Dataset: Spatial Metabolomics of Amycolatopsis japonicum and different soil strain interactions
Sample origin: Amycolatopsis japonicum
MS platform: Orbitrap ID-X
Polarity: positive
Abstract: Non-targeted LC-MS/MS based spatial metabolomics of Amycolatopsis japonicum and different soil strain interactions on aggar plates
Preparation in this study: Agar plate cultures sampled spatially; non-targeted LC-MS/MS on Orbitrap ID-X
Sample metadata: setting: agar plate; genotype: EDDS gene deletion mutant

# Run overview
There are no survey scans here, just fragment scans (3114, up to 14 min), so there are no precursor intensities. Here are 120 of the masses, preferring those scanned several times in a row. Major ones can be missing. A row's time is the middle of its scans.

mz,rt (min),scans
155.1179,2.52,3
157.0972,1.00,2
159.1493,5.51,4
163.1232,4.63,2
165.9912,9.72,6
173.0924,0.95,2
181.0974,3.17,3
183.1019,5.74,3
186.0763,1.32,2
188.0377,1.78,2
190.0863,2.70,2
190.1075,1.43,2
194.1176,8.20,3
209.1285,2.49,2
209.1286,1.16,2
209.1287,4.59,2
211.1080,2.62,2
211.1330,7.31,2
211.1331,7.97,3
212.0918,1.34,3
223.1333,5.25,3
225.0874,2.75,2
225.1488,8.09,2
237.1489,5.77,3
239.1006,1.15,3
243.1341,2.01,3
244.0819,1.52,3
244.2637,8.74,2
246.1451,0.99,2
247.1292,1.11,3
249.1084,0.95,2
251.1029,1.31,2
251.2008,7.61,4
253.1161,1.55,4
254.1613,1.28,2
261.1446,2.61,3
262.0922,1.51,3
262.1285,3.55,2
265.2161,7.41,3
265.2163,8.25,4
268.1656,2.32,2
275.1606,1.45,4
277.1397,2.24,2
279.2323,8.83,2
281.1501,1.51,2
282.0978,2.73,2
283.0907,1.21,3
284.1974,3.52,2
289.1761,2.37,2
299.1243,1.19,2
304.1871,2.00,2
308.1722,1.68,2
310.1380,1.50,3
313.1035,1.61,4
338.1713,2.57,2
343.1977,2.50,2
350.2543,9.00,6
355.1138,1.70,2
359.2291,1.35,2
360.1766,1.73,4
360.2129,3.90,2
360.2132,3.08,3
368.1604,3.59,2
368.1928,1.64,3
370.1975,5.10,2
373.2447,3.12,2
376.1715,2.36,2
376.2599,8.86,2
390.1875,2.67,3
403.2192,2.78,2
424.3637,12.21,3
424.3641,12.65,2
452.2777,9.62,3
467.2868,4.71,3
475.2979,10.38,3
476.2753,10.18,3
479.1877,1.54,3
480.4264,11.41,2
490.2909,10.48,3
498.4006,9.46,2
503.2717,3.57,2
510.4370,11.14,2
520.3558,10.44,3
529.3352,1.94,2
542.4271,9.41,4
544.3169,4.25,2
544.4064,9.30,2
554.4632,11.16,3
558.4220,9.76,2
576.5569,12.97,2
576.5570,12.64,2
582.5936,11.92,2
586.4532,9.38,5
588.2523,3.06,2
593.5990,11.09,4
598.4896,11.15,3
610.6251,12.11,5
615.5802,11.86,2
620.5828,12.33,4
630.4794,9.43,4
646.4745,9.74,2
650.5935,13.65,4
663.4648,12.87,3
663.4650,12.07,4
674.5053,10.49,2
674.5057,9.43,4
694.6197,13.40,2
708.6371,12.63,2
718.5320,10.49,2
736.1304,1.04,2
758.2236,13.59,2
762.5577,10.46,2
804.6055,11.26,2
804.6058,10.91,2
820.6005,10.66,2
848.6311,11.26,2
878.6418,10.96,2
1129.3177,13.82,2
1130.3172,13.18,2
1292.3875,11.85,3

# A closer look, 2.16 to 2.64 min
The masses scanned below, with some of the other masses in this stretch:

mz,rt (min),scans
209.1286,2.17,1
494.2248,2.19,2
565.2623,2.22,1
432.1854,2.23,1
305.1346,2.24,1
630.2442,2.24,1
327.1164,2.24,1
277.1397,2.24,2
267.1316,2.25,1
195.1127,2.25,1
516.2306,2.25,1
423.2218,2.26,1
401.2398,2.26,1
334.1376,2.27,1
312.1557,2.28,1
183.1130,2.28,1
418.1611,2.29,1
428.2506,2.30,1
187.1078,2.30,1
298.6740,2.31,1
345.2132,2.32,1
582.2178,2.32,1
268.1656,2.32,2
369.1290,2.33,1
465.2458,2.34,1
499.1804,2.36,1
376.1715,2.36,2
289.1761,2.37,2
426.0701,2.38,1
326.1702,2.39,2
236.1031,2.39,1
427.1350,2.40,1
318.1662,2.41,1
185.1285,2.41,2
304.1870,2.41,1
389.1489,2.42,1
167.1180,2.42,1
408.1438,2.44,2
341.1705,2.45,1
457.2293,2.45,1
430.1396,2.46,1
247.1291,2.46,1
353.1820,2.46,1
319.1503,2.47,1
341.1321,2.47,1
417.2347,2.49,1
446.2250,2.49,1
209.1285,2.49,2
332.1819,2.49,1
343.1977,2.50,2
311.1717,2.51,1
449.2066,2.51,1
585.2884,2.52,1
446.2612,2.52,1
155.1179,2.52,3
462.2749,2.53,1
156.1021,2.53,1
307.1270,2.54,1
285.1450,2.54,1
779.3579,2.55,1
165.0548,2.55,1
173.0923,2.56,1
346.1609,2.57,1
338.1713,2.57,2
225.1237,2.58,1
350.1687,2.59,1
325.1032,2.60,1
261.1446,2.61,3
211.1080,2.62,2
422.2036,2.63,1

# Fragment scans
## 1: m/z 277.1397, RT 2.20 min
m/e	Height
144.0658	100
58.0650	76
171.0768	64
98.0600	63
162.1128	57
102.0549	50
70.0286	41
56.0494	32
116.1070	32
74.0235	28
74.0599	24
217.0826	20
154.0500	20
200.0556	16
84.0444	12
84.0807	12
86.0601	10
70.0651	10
Ion C11H21N2O6+, likely [M+H]+ of C11H20N2O6; structure open. (p = 0.98). Likely class: Peptidomimetics.
Assigned peaks:
- 56.0494 C3H6N+
- 58.0650 C3H8N+
- 70.0286 C3H4NO+
- 70.0651 C4H8N+
- 74.0235 C2H4NO2+
- 74.0599 C3H8NO+
- 84.0444 C4H6NO+ loss of C7H15NO5
- 84.0807 C5H10N+ loss of C6H11NO6
- 86.0601 C4H8NO+ loss of C7H13NO5
- 98.0600 C5H8NO+ loss of C6H13NO5
- 102.0549 C4H8NO2+ loss of C7H13NO4
- 116.1070 C6H14NO+ loss of C5H7NO5
- 144.0658 C6H10NO3+ loss of C5H11NO3
- 162.1128 C7H16NO3+ loss of C4H5NO3
- 171.0768 C7H11N2O3+ loss of C4H10O3
- 200.0556 C8H10NO5+
- 217.0826 C8H13N2O5+ loss of C3H8O

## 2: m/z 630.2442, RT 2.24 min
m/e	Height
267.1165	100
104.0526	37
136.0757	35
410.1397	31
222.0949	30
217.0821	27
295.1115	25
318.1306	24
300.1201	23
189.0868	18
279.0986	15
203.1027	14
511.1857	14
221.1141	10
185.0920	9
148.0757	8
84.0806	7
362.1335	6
Ion C26H40N5O11S+, likely [M+H]+ of C26H39N5O11S; structure open. (p = 0.99). Likely class: Polypeptides.
Assigned peaks:
- 84.0806 C5H10N+
- 104.0526 C4H10NS+
- 136.0757 C8H10NO+
- 148.0757 C9H10NO+
- 185.0920 C8H13N2O3+
- 189.0868 C7H13N2O4+
- 203.1027 C8H15N2O4+
- 217.0821 C8H13N2O5+
- 221.1141 C8H17N2O5+
- 222.0949 C12H16NOS+
- 300.1201 C14H20O7+•
- 318.1306 C21H20NS+
- 410.1397 C14H24N3O11+
- 511.1857 C22H31N4O8S+ loss of C4H9NO3
Candidates for C26H39N5O11S [M+H]+, with the chance of each:
- CSCCC(N)C(=O)NC(Cc1ccc(O)cc1)C(=O)NC(CC(=O)O)C(=O)NC(C(=O)NC(C(=O)O)C(C)O)C(C)O (in silico) (12%)
- not listed (88%)

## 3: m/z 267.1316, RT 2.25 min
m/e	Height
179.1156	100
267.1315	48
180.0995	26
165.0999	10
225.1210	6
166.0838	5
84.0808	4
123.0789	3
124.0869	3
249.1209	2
Ion C11H20N2NaO4+, likely [M+Na]+ of C11H20N2O4; structure open. (p = 0.99). Likely class: Carboxylic acids and derivatives.
Assigned peaks:
- 84.0808 C5H10N+ loss of C6H10NNaO4
- 165.0999 C7H14N2NaO+ loss of C4H6O3
- 166.0838 C7H13NNaO2+ loss of C4H7NO2
- 179.1156 C8H16N2NaO+ loss of C3H4O3
- 180.0995 C8H15NNaO2+ loss of C3H5NO2
- 225.1210 C9H18N2NaO3+ loss of C2H2O
- 267.1315 C11H20N2NaO4+ precursor
Candidates for C11H20N2O4 [M+Na]+, with the chance of each:
- CC(=O)NCCCCCC(NC(C)=O)C(=O)O (in silico) (8%)
- CC(=O)NC(CCCCN(C)C(C)=O)C(=O)O (in silico) (7%)
- not listed (85%)

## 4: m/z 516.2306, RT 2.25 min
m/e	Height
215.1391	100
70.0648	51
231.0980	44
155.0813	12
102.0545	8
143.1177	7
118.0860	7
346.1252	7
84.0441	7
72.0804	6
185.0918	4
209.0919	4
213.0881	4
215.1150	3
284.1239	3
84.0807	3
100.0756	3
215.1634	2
Ion C21H34N5O10+, likely [M+H]+ of C21H33N5O10; structure open. (p = 0.99).
Assigned peaks:
- 70.0648 C4H8N+
- 72.0804 C4H10N+
- 84.0441 C4H6NO+
- 102.0545 C4H8NO2+
- 118.0860 C5H12NO2+
- 143.1177 C7H15N2O+
- 155.0813 C7H11N2O2+
- 185.0918 C8H13N2O3+
- 209.0919 C10H13N2O3+
- 215.1391 C10H19N2O3+
- 231.0980 C9H15N2O5+
- 346.1252 C13H20N3O8+ loss of C8H14N2O2

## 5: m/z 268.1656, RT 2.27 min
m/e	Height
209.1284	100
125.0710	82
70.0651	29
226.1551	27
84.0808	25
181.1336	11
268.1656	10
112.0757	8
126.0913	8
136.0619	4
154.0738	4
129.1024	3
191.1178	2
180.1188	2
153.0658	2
Ion C13H22N3O3+, likely [M+H]+ of C13H21N3O3; structure open. (p = 0.91). Likely class: Carboxylic acids and derivatives.
Assigned peaks:
- 70.0651 C4H8N+ loss of C9H14N2O3
- 84.0808 C5H10N+ loss of C8H12N2O3
- 112.0757 C6H10NO+ loss of C7H12N2O2
- 125.0710 C6H9N2O+ loss of C7H13NO2
- 126.0913 C7H12NO+ loss of C6H10N2O2
- 181.1336 C10H17N2O+ loss of C3H5NO2
- 209.1284 C11H17N2O2+ loss of C2H5NO
- 226.1551 C11H20N3O2+ loss of C2H2O
- 268.1656 C13H22N3O3+ precursor
Candidates for C13H21N3O3 [M+H]+, with the chance of each:
- CC(=O)NCCCCC1NC(=O)C2CCCN2C1=O (in silico) (21%)
- not listed (79%)

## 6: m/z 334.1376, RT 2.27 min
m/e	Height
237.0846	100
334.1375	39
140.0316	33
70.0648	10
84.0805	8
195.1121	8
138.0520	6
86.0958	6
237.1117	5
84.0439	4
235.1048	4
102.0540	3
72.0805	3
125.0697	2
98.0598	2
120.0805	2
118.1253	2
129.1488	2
Ion C14H21N3NaO5+, likely [M+Na]+ of C14H21N3O5; structure open. (p = 0.98). Likely class: Polypeptides.
Assigned peaks:
- 70.0648 C4H8N+
- 84.0805 C5H10N+
- 86.0958 C5H12N+
- 138.0520 C5H9NNaO2+ loss of C9H12N2O3
- 140.0316 C4H7NNaO3+ loss of C10H14N2O2
- 195.1121 C10H15N2O2+ loss of C4H6NNaO3
- 237.0846 C9H14N2NaO4+ loss of C5H7NO
- 237.1117 C13H17O4+ loss of CH4N3NaO
- 334.1375 C14H21N3NaO5+ precursor
Candidates for C14H21N3O5 [M+Na]+, with the chance of each:
- CC(=O)NCC(=O)N1CCCC1C(=O)N1CCCC1C(=O)O (in silico) (15%)
- CC(NC=O)C(=O)N1CCCC1C(=O)N1CCCC1C(=O)O (in silico) (4%)
- not listed (81%)

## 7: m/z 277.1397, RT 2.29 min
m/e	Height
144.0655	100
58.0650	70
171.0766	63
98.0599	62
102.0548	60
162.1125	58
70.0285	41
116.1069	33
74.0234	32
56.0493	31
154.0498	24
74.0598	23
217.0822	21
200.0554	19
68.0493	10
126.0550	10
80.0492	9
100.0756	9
Ion C11H21N2O6+, likely [M+H]+ of C11H20N2O6; structure open. (p = 0.98). Likely class: Peptidomimetics.
Assigned peaks:
- 56.0493 C3H6N+
- 58.0650 C3H8N+
- 68.0493 C4H6N+
- 70.0285 C3H4NO+
- 74.0234 C2H4NO2+
- 74.0598 C3H8NO+
- 80.0492 C5H6N+ loss of C6H15NO6
- 98.0599 C5H8NO+ loss of C6H13NO5
- 100.0756 C5H10NO+ loss of C6H11NO5
- 102.0548 C4H8NO2+ loss of C7H13NO4
- 116.1069 C6H14NO+ loss of C5H7NO5
- 126.0550 C6H8NO2+ loss of C5H13NO4
- 144.0655 C6H10NO3+ loss of C5H11NO3
- 162.1125 C7H16NO3+ loss of C4H5NO3
- 171.0766 C7H11N2O3+ loss of C4H10O3
- 200.0554 C8H10NO5+
- 217.0822 C8H13N2O5+ loss of C3H8O

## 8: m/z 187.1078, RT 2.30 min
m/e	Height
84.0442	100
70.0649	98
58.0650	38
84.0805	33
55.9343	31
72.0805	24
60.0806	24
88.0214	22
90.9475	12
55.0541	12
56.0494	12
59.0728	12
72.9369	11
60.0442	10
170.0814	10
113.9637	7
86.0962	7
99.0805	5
The ion is C8H15N2O3+. Possibly formed in the source. (p = 0.98).
Assigned peaks:
- 55.0541 C4H7+ loss of C4H8N2O3
- 56.0494 C3H6N+ loss of C5H9NO3
- 58.0650 C3H8N+ loss of C5H7NO3
- 60.0442 C2H6NO+ loss of C6H9NO2
- 60.0806 C3H10N+ loss of C5H5NO3
- 70.0649 C4H8N+ loss of C4H7NO3
- 72.0805 C4H10N+ loss of C4H5NO3
- 84.0442 C4H6NO+ loss of C4H9NO2
- 84.0805 C5H10N+ loss of C3H5NO3
- 86.0962 C5H12N+ loss of C3H3NO3
- 99.0805 C6H11O+ loss of C2H4N2O2
- 170.0814 C8H12NO3+ loss of NH3

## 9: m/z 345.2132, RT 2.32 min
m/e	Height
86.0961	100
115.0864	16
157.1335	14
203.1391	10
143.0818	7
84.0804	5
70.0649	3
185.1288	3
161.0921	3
Ion C15H29N4O5+, likely [M+H]+ of C15H28N4O5; structure open. (p = 0.99). Likely class: Polypeptides.
Assigned peaks:
- 84.0804 C5H10N+
- 86.0961 C5H12N+
- 115.0864 C5H11N2O+
- 143.0818 C6H11N2O2+
- 157.1335 C8H17N2O+ loss of C7H12N2O4
- 203.1391 C9H19N2O3+ loss of C6H10N2O2
Candidates for C15H28N4O5 [M+H]+, with the chance of each:
- CC(C)CC(NC(=O)C(C)NC(=O)C(C)N)C(=O)NC(C)C(=O)O (in silico) (13%)
- CCC(C)C(NC(=O)C(C)NC(=O)C(C)N)C(=O)NC(C)C(=O)O (in silico) (7%)
- not listed (80%)

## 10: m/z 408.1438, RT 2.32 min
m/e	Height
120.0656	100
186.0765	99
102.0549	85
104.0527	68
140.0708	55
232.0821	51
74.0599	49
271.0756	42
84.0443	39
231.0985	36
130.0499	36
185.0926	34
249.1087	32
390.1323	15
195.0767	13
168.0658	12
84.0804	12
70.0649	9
Ion C15H26N3O8S+, likely [M+H]+ of C15H25N3O8S; structure open. (p = 0.99). Likely class: Carboxylic acids and derivatives.
Assigned peaks:
- 70.0649 C4H8N+
- 74.0599 C3H8NO+
- 84.0443 C4H6NO+
- 84.0804 C5H10N+
- 102.0549 C4H8NO2+
- 104.0527 C4H10NS+
- 120.0656 C4H10NO3+
- 130.0499 C5H8NO3+
- 140.0708 C7H10NO2+
- 168.0658 C8H10NO3+
- 185.0926 C8H13N2O3+
- 186.0765 C8H12NO4+
- 195.0767 C9H11N2O3+
- 232.0821 C9H14NO6+ loss of C6H12N2O2S
- 249.1087 C9H17N2O6+ loss of C6H9NO2S
- 271.0756 C11H15N2O4S+ loss of C4H11NO4
- 390.1323 C15H24N3O7S+ loss of H2O
Candidates for C15H25N3O8S [M+H]+, with the chance of each:
- CSCCC(NC=O)C(=O)NC(CCC(=O)NC(C(=O)O)C(C)O)C(=O)O (in silico) (11%)
- not listed (89%)

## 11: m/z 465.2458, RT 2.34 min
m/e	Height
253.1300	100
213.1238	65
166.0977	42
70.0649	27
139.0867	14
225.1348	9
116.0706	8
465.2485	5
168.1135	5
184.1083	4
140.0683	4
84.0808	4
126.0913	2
Level 4: C21H32N6O6 | [M+H]+.
Assigned peaks:
- 70.0649 C4H8N+
- 116.0706 C5H10NO2+
- 139.0867 C7H11N2O+
- 166.0977 C8H12N3O+
- 168.1135 C8H14N3O+
- 184.1083 C8H14N3O2+
- 213.1238 C10H17N2O3+
- 225.1348 C10H17N4O2+
- 253.1300 C11H17N4O3+
- 465.2485 C21H33N6O6+ precursor

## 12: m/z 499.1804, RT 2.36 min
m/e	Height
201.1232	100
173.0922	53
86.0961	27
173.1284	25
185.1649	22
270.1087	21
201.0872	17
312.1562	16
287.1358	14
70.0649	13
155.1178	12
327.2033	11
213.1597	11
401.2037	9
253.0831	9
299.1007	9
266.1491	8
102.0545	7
Ion C17H32N4O11P+, likely [M+H]+ of C17H31N4O11P; structure open. (p = 0.98).
Assigned peaks:
- 70.0649 C4H8N+
- 86.0961 C5H12N+
- 102.0545 C4H8NO2+
- 155.1178 C8H15N2O+
- 173.0922 C7H13N2O3+
- 173.1284 C8H17N2O2+
- 185.1649 C10H21N2O+
- 201.0872 C8H13N2O4+
- 201.1232 C9H17N2O3+
- 213.1597 C11H21N2O2+
- 253.0831 C9H18O6P+
- 266.1491 C13H20N3O3+
- 270.1087 C11H16N3O5+
- 299.1007 C9H20N2O7P+
- 401.2037 C17H29N4O7+ loss of H3PO4

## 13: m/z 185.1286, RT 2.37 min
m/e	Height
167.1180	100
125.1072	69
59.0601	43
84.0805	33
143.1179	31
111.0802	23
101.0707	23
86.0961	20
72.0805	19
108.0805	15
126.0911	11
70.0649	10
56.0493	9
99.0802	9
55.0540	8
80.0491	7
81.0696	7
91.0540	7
The ion is C9H17N2O2+. (p = 1.00).
Assigned peaks:
- 55.0540 C4H7+ loss of C5H10N2O2
- 56.0493 C3H6N+ loss of C6H11NO2
- 59.0601 C2H7N2+ loss of C7H10O2
- 70.0649 C4H8N+ loss of C5H9NO2
- 72.0805 C4H10N+ loss of C5H7NO2
- 80.0491 C5H6N+ loss of C4H11NO2
- 81.0696 C6H9+ loss of C3H8N2O2
- 84.0805 C5H10N+ loss of C4H7NO2
- 86.0961 C5H12N+ loss of C4H5NO2
- 91.0540 C7H7+
- 99.0802 C6H11O+ loss of C3H6N2O
- 101.0707 C4H9N2O+ loss of C5H8O
- 108.0805 C7H10N+ loss of C2H7NO2
- 111.0802 C7H11O+ loss of C2H6N2O
- 125.1072 C7H13N2+ loss of C2H4O2
- 126.0911 C7H12NO+ loss of C2H5NO
- 143.1179 C7H15N2O+ loss of C2H2O
- 167.1180 C9H15N2O+ loss of H2O

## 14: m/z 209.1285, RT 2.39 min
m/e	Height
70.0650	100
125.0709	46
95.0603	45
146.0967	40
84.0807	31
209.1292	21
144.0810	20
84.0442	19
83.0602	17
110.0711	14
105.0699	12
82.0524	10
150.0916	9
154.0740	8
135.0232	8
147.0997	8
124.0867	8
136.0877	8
The ion is C11H17N2O2+. (p = 0.98). Likely class: Carboxylic acids and derivatives.
Assigned peaks:
- 70.0650 C4H8N+ loss of C7H9NO2
- 83.0602 C4H7N2+ loss of C7H10O2
- 84.0442 C4H6NO+ loss of C7H11NO
- 84.0807 C5H10N+ loss of C6H7NO2
- 95.0603 C5H7N2+ loss of C6H10O2
- 105.0699 C8H9+ loss of C3H8N2O2
- 125.0709 C6H9N2O+ loss of C5H8O
- 144.0810 C10H10N+
- 146.0967 C10H12N+ loss of CH5NO2
- 150.0916 C9H12NO+ loss of C2H5NO
- 209.1292 C11H17N2O2+ precursor

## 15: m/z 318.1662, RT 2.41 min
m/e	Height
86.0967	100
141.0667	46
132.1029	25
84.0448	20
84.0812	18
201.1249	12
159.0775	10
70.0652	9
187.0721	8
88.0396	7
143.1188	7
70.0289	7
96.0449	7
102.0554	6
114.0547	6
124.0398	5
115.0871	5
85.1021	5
Ion C13H24N3O6+, likely [M+H]+ of C13H23N3O6; structure open. (p = 0.94). Likely class: Carboxylic acids and derivatives.
Assigned peaks:
- 70.0289 C3H4NO+
- 70.0652 C4H8N+
- 84.0448 C4H6NO+
- 84.0812 C5H10N+
- 85.1021 C6H13+
- 86.0967 C5H12N+
- 88.0396 C3H6NO2+
- 96.0449 C5H6NO+
- 102.0554 C4H8NO2+
- 114.0547 C5H8NO2+
- 115.0871 C5H11N2O+
- 124.0398 C6H6NO2+ loss of C7H18N2O4
- 141.0667 C6H9N2O2+ loss of C7H15NO4
- 143.1188 C7H15N2O+ loss of C6H9NO5
- 187.0721 C7H11N2O4+ loss of C6H13NO2
Candidates for C13H23N3O6 [M+H]+, with the chance of each:
- Glu-Gly-Leu, CC(C)CC(NC(=O)CNC(=O)C(N)CCC(=O)O)C(=O)O (16%)
- Glu-Gly-Ile, CCC(C)C(NC(=O)CNC(=O)C(N)CCC(=O)O)C(=O)O (8%)
- not listed (76%)

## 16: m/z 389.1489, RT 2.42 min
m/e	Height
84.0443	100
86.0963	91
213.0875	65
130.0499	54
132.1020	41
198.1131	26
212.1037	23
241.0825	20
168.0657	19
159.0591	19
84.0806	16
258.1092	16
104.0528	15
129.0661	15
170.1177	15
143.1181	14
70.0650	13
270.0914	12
By mass alone: 170.1177 C9H16NO2+, 168.0657 C8H10NO3+, 143.1181 C7H15N2O+, 132.1020 C6H14NO2+, 130.0499 C5H8NO3+, 129.0661 C5H9N2O2+, 86.0963 C5H12N+, 84.0806 C5H10N+, 84.0443 C4H6NO+, 70.0650 C4H8N+. Possible markers: 86.0963 (leucine or isoleucine immonium), 84.0806 (lysine or pipecolate immonium), 84.0443 (glutamate or glutamine fragment). Ranked ion formulas (unconfirmed): C15H25N4O6S+ 0.35. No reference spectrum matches.

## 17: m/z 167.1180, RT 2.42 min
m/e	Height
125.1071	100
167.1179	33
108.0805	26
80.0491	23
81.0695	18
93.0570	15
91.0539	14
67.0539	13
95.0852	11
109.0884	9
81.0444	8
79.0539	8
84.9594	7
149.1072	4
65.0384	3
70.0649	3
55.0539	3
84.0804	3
The ion is C9H15N2O+. (p = 1.00).
Assigned peaks:
- 67.0539 C5H7+ loss of C4H8N2O
- 79.0539 C6H7+ loss of C3H8N2O
- 80.0491 C5H6N+ loss of C4H9NO
- 81.0444 C4H5N2+ loss of C5H10O
- 81.0695 C6H9+ loss of C3H6N2O
- 91.0539 C7H7+ loss of C2H8N2O
- 93.0570 C6H7N+•
- 95.0852 C7H11+ loss of C2H4N2O
- 108.0805 C7H10N+ loss of C2H5NO
- 125.1071 C7H13N2+ loss of C2H2O
- 167.1179 C9H15N2O+ precursor

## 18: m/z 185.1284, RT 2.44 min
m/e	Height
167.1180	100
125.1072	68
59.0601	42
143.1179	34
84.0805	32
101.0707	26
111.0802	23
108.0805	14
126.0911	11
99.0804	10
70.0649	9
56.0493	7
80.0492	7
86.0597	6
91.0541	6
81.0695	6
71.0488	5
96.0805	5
The ion is C9H17N2O2+. (p = 1.00).
Assigned peaks:
- 56.0493 C3H6N+ loss of C6H11NO2
- 59.0601 C2H7N2+ loss of C7H10O2
- 70.0649 C4H8N+ loss of C5H9NO2
- 71.0488 C4H7O+ loss of C5H10N2O
- 80.0492 C5H6N+ loss of C4H11NO2
- 81.0695 C6H9+ loss of C3H8N2O2
- 84.0805 C5H10N+ loss of C4H7NO2
- 86.0597 C4H8NO+ loss of C5H9NO
- 91.0541 C7H7+
- 96.0805 C6H10N+ loss of C3H7NO2
- 99.0804 C6H11O+ loss of C3H6N2O
- 101.0707 C4H9N2O+ loss of C5H8O
- 108.0805 C7H10N+ loss of C2H7NO2
- 111.0802 C7H11O+ loss of C2H6N2O
- 125.1072 C7H13N2+ loss of C2H4O2
- 126.0911 C7H12NO+ loss of C2H5NO
- 143.1179 C7H15N2O+ loss of C2H2O
- 167.1180 C9H15N2O+ loss of H2O

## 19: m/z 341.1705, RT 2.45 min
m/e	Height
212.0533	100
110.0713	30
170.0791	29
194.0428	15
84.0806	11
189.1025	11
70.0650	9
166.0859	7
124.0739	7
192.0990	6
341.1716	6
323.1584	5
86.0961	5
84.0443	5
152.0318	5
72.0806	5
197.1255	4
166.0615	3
By mass alone: 110.0713 C5H8N3+, 86.0961 C5H12N+, 84.0806 C5H10N+, 84.0443 C4H6NO+, 70.0650 C4H8N+. Possible markers: 110.0713 (histidine immonium). Formula: undetermined. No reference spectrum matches.

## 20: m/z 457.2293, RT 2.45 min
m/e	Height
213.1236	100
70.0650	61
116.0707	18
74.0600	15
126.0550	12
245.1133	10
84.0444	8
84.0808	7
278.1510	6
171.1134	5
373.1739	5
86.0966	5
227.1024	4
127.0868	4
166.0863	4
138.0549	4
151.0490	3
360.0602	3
Ion formula probably C20H33N4O8+. Another ion of the same compound would help confirm this. (p = 0.58).
Assigned peaks:
- 70.0650 C4H8N+
- 74.0600 C3H8NO+
- 84.0444 C4H6NO+
- 84.0808 C5H10N+
- 86.0966 C5H12N+
- 116.0707 C5H10NO2+
- 126.0550 C6H8NO2+
- 171.1134 C8H15N2O2+
- 213.1236 C10H17N2O3+
- 245.1133 C10H17N2O5+

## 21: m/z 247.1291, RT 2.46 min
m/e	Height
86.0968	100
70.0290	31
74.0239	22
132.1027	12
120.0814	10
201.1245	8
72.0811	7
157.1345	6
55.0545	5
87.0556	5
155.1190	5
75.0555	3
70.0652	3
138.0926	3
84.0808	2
Ion C10H19N2O5+, likely [M+H]+ of C10H18N2O5; structure open. (p = 0.95).
Assigned peaks:
- 55.0545 C4H7+ loss of C6H12N2O5
- 70.0290 C3H4NO+ loss of C7H15NO4
- 72.0811 C4H10N+ loss of C6H9NO5
- 74.0239 C2H4NO2+ loss of C8H15NO3
- 86.0968 C5H12N+ loss of C5H7NO5
- 87.0556 C3H7N2O+ loss of C7H12O4
- 120.0814 C8H10N+
- 132.1027 C6H14NO2+ loss of C4H5NO3
Candidates for C10H18N2O5 [M+H]+, with the chance of each:
- beta-Aspartylleucine, CC(C)CC(NC(=O)CC(N)C(=O)O)C(=O)O (43%)
- Asp-Ile, CCC(C)C(NC(=O)C(N)CC(=O)O)C(=O)O (3%)
- not listed (54%)

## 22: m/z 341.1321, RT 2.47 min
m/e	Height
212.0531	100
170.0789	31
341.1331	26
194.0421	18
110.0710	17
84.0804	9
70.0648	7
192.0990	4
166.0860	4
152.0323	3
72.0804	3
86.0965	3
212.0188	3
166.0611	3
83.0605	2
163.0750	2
Ion C13H22N2NaO7+, likely [M+Na]+ of C13H22N2O7; structure open. (p = 0.97). Likely class: Carboxylic acids and derivatives.
Assigned peaks:
- 70.0648 C4H8N+
- 84.0804 C5H10N+
- 166.0860 C9H12NO2+ loss of C4H10NNaO5
- 170.0789 C6H13NNaO3+ loss of C7H9NO4
- 192.0990 C9H15NNaO2+ loss of C4H7NO5
- 194.0421 C7H9NNaO4+ loss of C6H13NO3
- 212.0531 C7H11NNaO5+ loss of C6H11NO2
- 341.1331 C13H22N2NaO7+ precursor

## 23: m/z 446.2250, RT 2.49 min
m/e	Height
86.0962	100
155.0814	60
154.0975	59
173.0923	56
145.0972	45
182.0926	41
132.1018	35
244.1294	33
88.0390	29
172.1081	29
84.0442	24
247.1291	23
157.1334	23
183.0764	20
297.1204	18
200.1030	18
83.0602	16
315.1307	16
Ion C18H32N5O8+, likely [M+H]+ of C18H31N5O8; structure open. (p = 0.97).
Assigned peaks:
- 83.0602 C4H7N2+
- 84.0442 C4H6NO+
- 86.0962 C5H12N+
- 88.0390 C3H6NO2+
- 132.1018 C6H14NO2+
- 145.0972 C6H13N2O2+
- 154.0975 C7H12N3O+
- 155.0814 C7H11N2O2+
- 157.1334 C8H17N2O+
- 172.1081 C7H14N3O2+
- 173.0923 C7H13N2O3+
- 182.0926 C8H12N3O2+
- 183.0764 C8H11N2O3+
- 200.1030 C8H14N3O3+
- 244.1294 C10H18N3O4+
- 247.1291 C10H19N2O5+ loss of C8H13N3O3
- 297.1204 C14H19NO6+•

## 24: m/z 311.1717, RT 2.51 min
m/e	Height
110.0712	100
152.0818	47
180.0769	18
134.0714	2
Ion C14H23N4O4+, likely [M+H]+ of C14H22N4O4; structure open. (p = 0.99). Likely class: Carboxylic acids and derivatives.
Assigned peaks:
- 110.0712 C5H8N3+
- 152.0818 C7H10N3O+ loss of C7H13NO3
- 180.0769 C8H10N3O2+ loss of C6H13NO2

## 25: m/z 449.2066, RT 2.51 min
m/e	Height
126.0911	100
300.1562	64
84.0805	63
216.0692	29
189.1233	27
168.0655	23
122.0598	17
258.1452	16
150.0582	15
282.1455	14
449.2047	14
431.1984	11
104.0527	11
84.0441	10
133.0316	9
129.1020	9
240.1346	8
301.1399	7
Ion C18H33N4O7S+, likely [M+H]+ of C18H32N4O7S; structure open. (p = 0.99). Likely class: Carboxylic acids and derivatives.
Assigned peaks:
- 84.0441 C4H6NO+
- 84.0805 C5H10N+
- 104.0527 C4H10NS+
- 122.0598 C7H8NO+
- 126.0911 C7H12NO+
- 129.1020 C6H13N2O+
- 133.0316 C5H9O2S+
- 150.0582 C5H12NO2S+
- 168.0655 C8H10NO3+
- 189.1233 C8H17N2O3+
- 216.0692 C9H14NO3S+
- 240.1346 C11H18N3O3+
- 258.1452 C11H20N3O4+ loss of C7H13NO3S
- 282.1455 C13H20N3O4+ loss of C5H13NO3S
- 301.1399 C13H21N2O6+ loss of C5H12N2OS
- 449.2047 C18H33N4O7S+ precursor
Candidates for C18H32N4O7S [M+H]+, with the chance of each:
- CSCCC(NC(=O)CCC(N)C(=O)NC(CCCCNC(C)=O)C(=O)O)C(=O)O (in silico) (13%)
- not listed (87%)

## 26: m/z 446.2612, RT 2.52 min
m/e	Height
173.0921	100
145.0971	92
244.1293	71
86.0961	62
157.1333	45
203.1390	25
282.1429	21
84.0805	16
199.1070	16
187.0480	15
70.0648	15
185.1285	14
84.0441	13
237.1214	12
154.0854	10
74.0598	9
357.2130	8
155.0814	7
Ion C19H36N5O7+, likely [M+H]+ of C19H35N5O7; structure open. (p = 0.97). Likely class: Polypeptides.
Assigned peaks:
- 70.0648 C4H8N+
- 74.0598 C3H8NO+
- 84.0441 C4H6NO+
- 84.0805 C5H10N+
- 86.0961 C5H12N+
- 145.0971 C6H13N2O2+
- 154.0854 C8H12NO2+
- 155.0814 C7H11N2O2+
- 157.1333 C8H17N2O+
- 173.0921 C7H13N2O3+
- 185.1285 C9H17N2O2+
- 199.1070 C9H15N2O3+
- 203.1390 C9H19N2O3+
- 244.1293 C10H18N3O4+
- 357.2130 C16H29N4O5+ loss of C3H7NO2

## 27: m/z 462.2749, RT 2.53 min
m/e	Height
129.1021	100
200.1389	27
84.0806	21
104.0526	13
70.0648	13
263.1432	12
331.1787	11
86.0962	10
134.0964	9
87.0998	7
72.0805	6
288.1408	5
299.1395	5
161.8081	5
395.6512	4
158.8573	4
Ion formula probably C20H40N5O5S+. (p = 0.81).
Assigned peaks:
- 70.0648 C4H8N+
- 72.0805 C4H10N+
- 84.0806 C5H10N+
- 86.0962 C5H12N+
- 104.0526 C4H10NS+
- 129.1021 C6H13N2O+
- 134.0964 C9H12N+
- 200.1389 C9H18N3O2+
- 263.1432 C11H23N2O3S+ loss of C9H17N3O2
- 288.1408 C17H22NOS+
- 331.1787 C14H27N4O3S+ loss of C6H13NO2

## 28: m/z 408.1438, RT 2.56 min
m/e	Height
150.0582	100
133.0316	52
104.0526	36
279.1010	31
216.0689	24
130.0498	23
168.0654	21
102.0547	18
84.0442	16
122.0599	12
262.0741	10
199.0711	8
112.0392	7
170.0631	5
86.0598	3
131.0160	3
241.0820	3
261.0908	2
[M+H]+ of C15H25N3O8S; best candidate, uncertain: gamma-Glutamyl-gamma-glutamyl-methionine, CSCCC(NC(=O)CCC(NC(=O)CCC(N)C(=O)O)C(=O)O)C(=O)O. (p = 0.53). Likely class: Carboxylic acids and derivatives.
Assigned peaks:
- 84.0442 C4H6NO+
- 102.0547 C4H8NO2+
- 104.0526 C4H10NS+
- 112.0392 C5H6NO2+
- 122.0599 C7H8NO+
- 130.0498 C5H8NO3+
- 133.0316 C5H9O2S+
- 150.0582 C5H12NO2S+
- 168.0654 C8H10NO3+
- 170.0631 C8H12NOS+
- 199.0711 C8H11N2O4+
- 216.0689 C9H14NO3S+ loss of C6H12N2O5
- 262.0741 C10H16NO5S+ loss of C5H10N2O3
- 279.1010 C10H19N2O5S+ loss of C5H7NO3
Candidates for C15H25N3O8S [M+H]+, with the chance of each:
- gamma-Glutamyl-gamma-glutamyl-methionine, CSCCC(NC(=O)CCC(NC(=O)CCC(N)C(=O)O)C(=O)O)C(=O)O (53%)
- not listed (47%)

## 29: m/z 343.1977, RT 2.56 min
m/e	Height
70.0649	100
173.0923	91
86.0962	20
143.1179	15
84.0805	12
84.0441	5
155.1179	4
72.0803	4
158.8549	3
Ion C15H27N4O5+, likely [M+H]+ of C15H26N4O5; structure open. (p = 1.00). Likely class: Polypeptides.
Assigned peaks:
- 70.0649 C4H8N+
- 84.0441 C4H6NO+
- 84.0805 C5H10N+
- 86.0962 C5H12N+
- 143.1179 C7H15N2O+
- 173.0923 C7H13N2O3+ loss of C8H14N2O2
Candidates for C15H26N4O5 [M+H]+, with the chance of each:
- CC(C)CC(NC(=O)CN)C(=O)N1CCCC1C(=O)NCC(=O)O (in silico) (9%)
- CCC(C)C(NC(=O)CN)C(=O)N1CCCC1C(=O)NCC(=O)O (in silico) (4%)
- not listed (87%)

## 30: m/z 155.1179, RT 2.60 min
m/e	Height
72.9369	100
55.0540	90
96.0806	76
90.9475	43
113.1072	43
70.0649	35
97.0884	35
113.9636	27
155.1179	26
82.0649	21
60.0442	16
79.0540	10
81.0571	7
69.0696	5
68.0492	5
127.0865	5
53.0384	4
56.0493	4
Ion formula probably C8H15N2O+. (p = 0.51).
Assigned peaks:
- 53.0384 C4H5+ loss of C4H10N2O
- 55.0540 C4H7+ loss of C4H8N2O
- 60.0442 C2H6NO+ loss of C6H9N
- 68.0492 C4H6N+ loss of C4H9NO
- 69.0696 C5H9+ loss of C3H6N2O
- 70.0649 C4H8N+ loss of C4H7NO
- 79.0540 C6H7+ loss of C2H8N2O
- 82.0649 C5H8N+ loss of C3H7NO
- 96.0806 C6H10N+ loss of C2H5NO
- 113.1072 C6H13N2+ loss of C2H2O
- 127.0865 C6H11N2O+ loss of C2H4
- 155.1179 C8H15N2O+ precursor

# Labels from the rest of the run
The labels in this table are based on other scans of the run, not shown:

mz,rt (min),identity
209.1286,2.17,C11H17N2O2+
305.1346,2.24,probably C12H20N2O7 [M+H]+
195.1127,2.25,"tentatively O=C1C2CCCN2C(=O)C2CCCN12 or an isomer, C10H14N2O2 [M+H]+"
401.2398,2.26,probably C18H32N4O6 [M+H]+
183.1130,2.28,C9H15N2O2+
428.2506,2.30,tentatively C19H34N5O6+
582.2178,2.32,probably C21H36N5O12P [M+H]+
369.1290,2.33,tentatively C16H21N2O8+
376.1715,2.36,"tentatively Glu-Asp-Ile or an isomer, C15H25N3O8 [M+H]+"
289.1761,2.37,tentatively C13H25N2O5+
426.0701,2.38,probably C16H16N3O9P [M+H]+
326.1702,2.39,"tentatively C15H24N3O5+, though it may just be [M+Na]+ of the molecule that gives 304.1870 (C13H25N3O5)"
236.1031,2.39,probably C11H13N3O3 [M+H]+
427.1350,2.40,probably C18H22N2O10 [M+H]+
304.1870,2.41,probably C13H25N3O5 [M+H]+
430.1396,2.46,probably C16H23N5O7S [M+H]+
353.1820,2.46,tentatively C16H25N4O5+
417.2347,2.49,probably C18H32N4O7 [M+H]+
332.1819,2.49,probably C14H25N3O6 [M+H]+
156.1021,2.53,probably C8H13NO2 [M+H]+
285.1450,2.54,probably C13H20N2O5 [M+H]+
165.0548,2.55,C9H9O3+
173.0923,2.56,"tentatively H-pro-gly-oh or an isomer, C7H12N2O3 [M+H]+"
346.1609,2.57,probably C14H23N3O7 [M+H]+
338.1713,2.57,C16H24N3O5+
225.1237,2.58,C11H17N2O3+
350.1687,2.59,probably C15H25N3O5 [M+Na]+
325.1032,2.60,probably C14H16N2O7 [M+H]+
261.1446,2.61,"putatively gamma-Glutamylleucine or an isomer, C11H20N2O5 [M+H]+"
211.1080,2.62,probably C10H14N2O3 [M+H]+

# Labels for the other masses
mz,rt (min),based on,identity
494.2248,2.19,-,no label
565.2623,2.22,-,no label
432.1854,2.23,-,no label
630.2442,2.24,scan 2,probably C26H39N5O11S [M+H]+
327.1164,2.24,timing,probably [M+Na]+ of the molecule that gives 305.1346 (C12H20N2O7)
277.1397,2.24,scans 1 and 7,probably C11H20N2O6 [M+H]+
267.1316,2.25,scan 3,probably C11H20N2O4 [M+Na]+
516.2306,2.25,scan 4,probably C21H33N5O10 [M+H]+
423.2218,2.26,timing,probably [M+Na]+ of the molecule that gives 401.2398 (C18H32N4O6)
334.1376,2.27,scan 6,probably C14H21N3O5 [M+Na]+
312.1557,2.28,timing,probably [M+H]+ of the molecule that gives 334.1376 (C14H21N3O5)
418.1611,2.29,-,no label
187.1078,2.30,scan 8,C8H15N2O3+
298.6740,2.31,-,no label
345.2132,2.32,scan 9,probably C15H28N4O5 [M+H]+
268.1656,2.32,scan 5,probably C13H21N3O3 [M+H]+
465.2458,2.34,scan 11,probably C21H32N6O6 [M+H]+
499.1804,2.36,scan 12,probably C17H31N4O11P [M+H]+
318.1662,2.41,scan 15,probably C13H23N3O6 [M+H]+
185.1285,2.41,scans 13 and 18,C9H17N2O2+
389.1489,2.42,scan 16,no label
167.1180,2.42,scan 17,C9H15N2O+
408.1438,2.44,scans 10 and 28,"tentatively gamma-Glutamyl-gamma-glutamyl-methionine, C15H25N3O8S [M+H]+"
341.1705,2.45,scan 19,no label
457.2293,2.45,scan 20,tentatively C20H33N4O8+
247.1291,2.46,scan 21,probably C10H18N2O5 [M+H]+
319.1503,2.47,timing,probably [M+H]+ of the molecule that gives 341.1321 (C13H22N2O7)
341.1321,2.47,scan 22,probably C13H22N2O7 [M+Na]+
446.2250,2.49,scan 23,probably C18H31N5O8 [M+H]+
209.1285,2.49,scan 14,C11H17N2O2+
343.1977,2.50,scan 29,probably C15H26N4O5 [M+H]+
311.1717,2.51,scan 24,probably C14H22N4O4 [M+H]+
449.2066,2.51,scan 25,probably C18H32N4O7S [M+H]+
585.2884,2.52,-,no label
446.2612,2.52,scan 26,probably C19H35N5O7 [M+H]+
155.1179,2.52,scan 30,tentatively C8H15N2O+
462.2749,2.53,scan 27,tentatively C20H40N5O5S+
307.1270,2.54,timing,probably [M+Na]+ of the molecule that gives 285.1450 (C13H20N2O5)
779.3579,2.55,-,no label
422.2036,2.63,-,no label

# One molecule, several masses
- At 2.24 min, 2 masses probably come from one molecule, C12H20N2O7: 305.1346 [M+H]+ and 327.1164 [M+Na]+.
- At 2.26 min, 2 masses probably come from one molecule, C18H32N4O6: 401.2398 [M+H]+ and 423.2218 [M+Na]+.
- At 2.27 min, 2 masses probably come from one molecule, C14H21N3O5: 334.1376 [M+Na]+ and 312.1557 [M+H]+.
- At 2.47 min, 2 masses probably come from one molecule, C13H22N2O7: 341.1321 [M+Na]+ and 319.1503 [M+H]+.
- At 2.54 min, 2 masses probably come from one molecule, C13H20N2O5: 285.1450 [M+H]+ and 307.1270 [M+Na]+.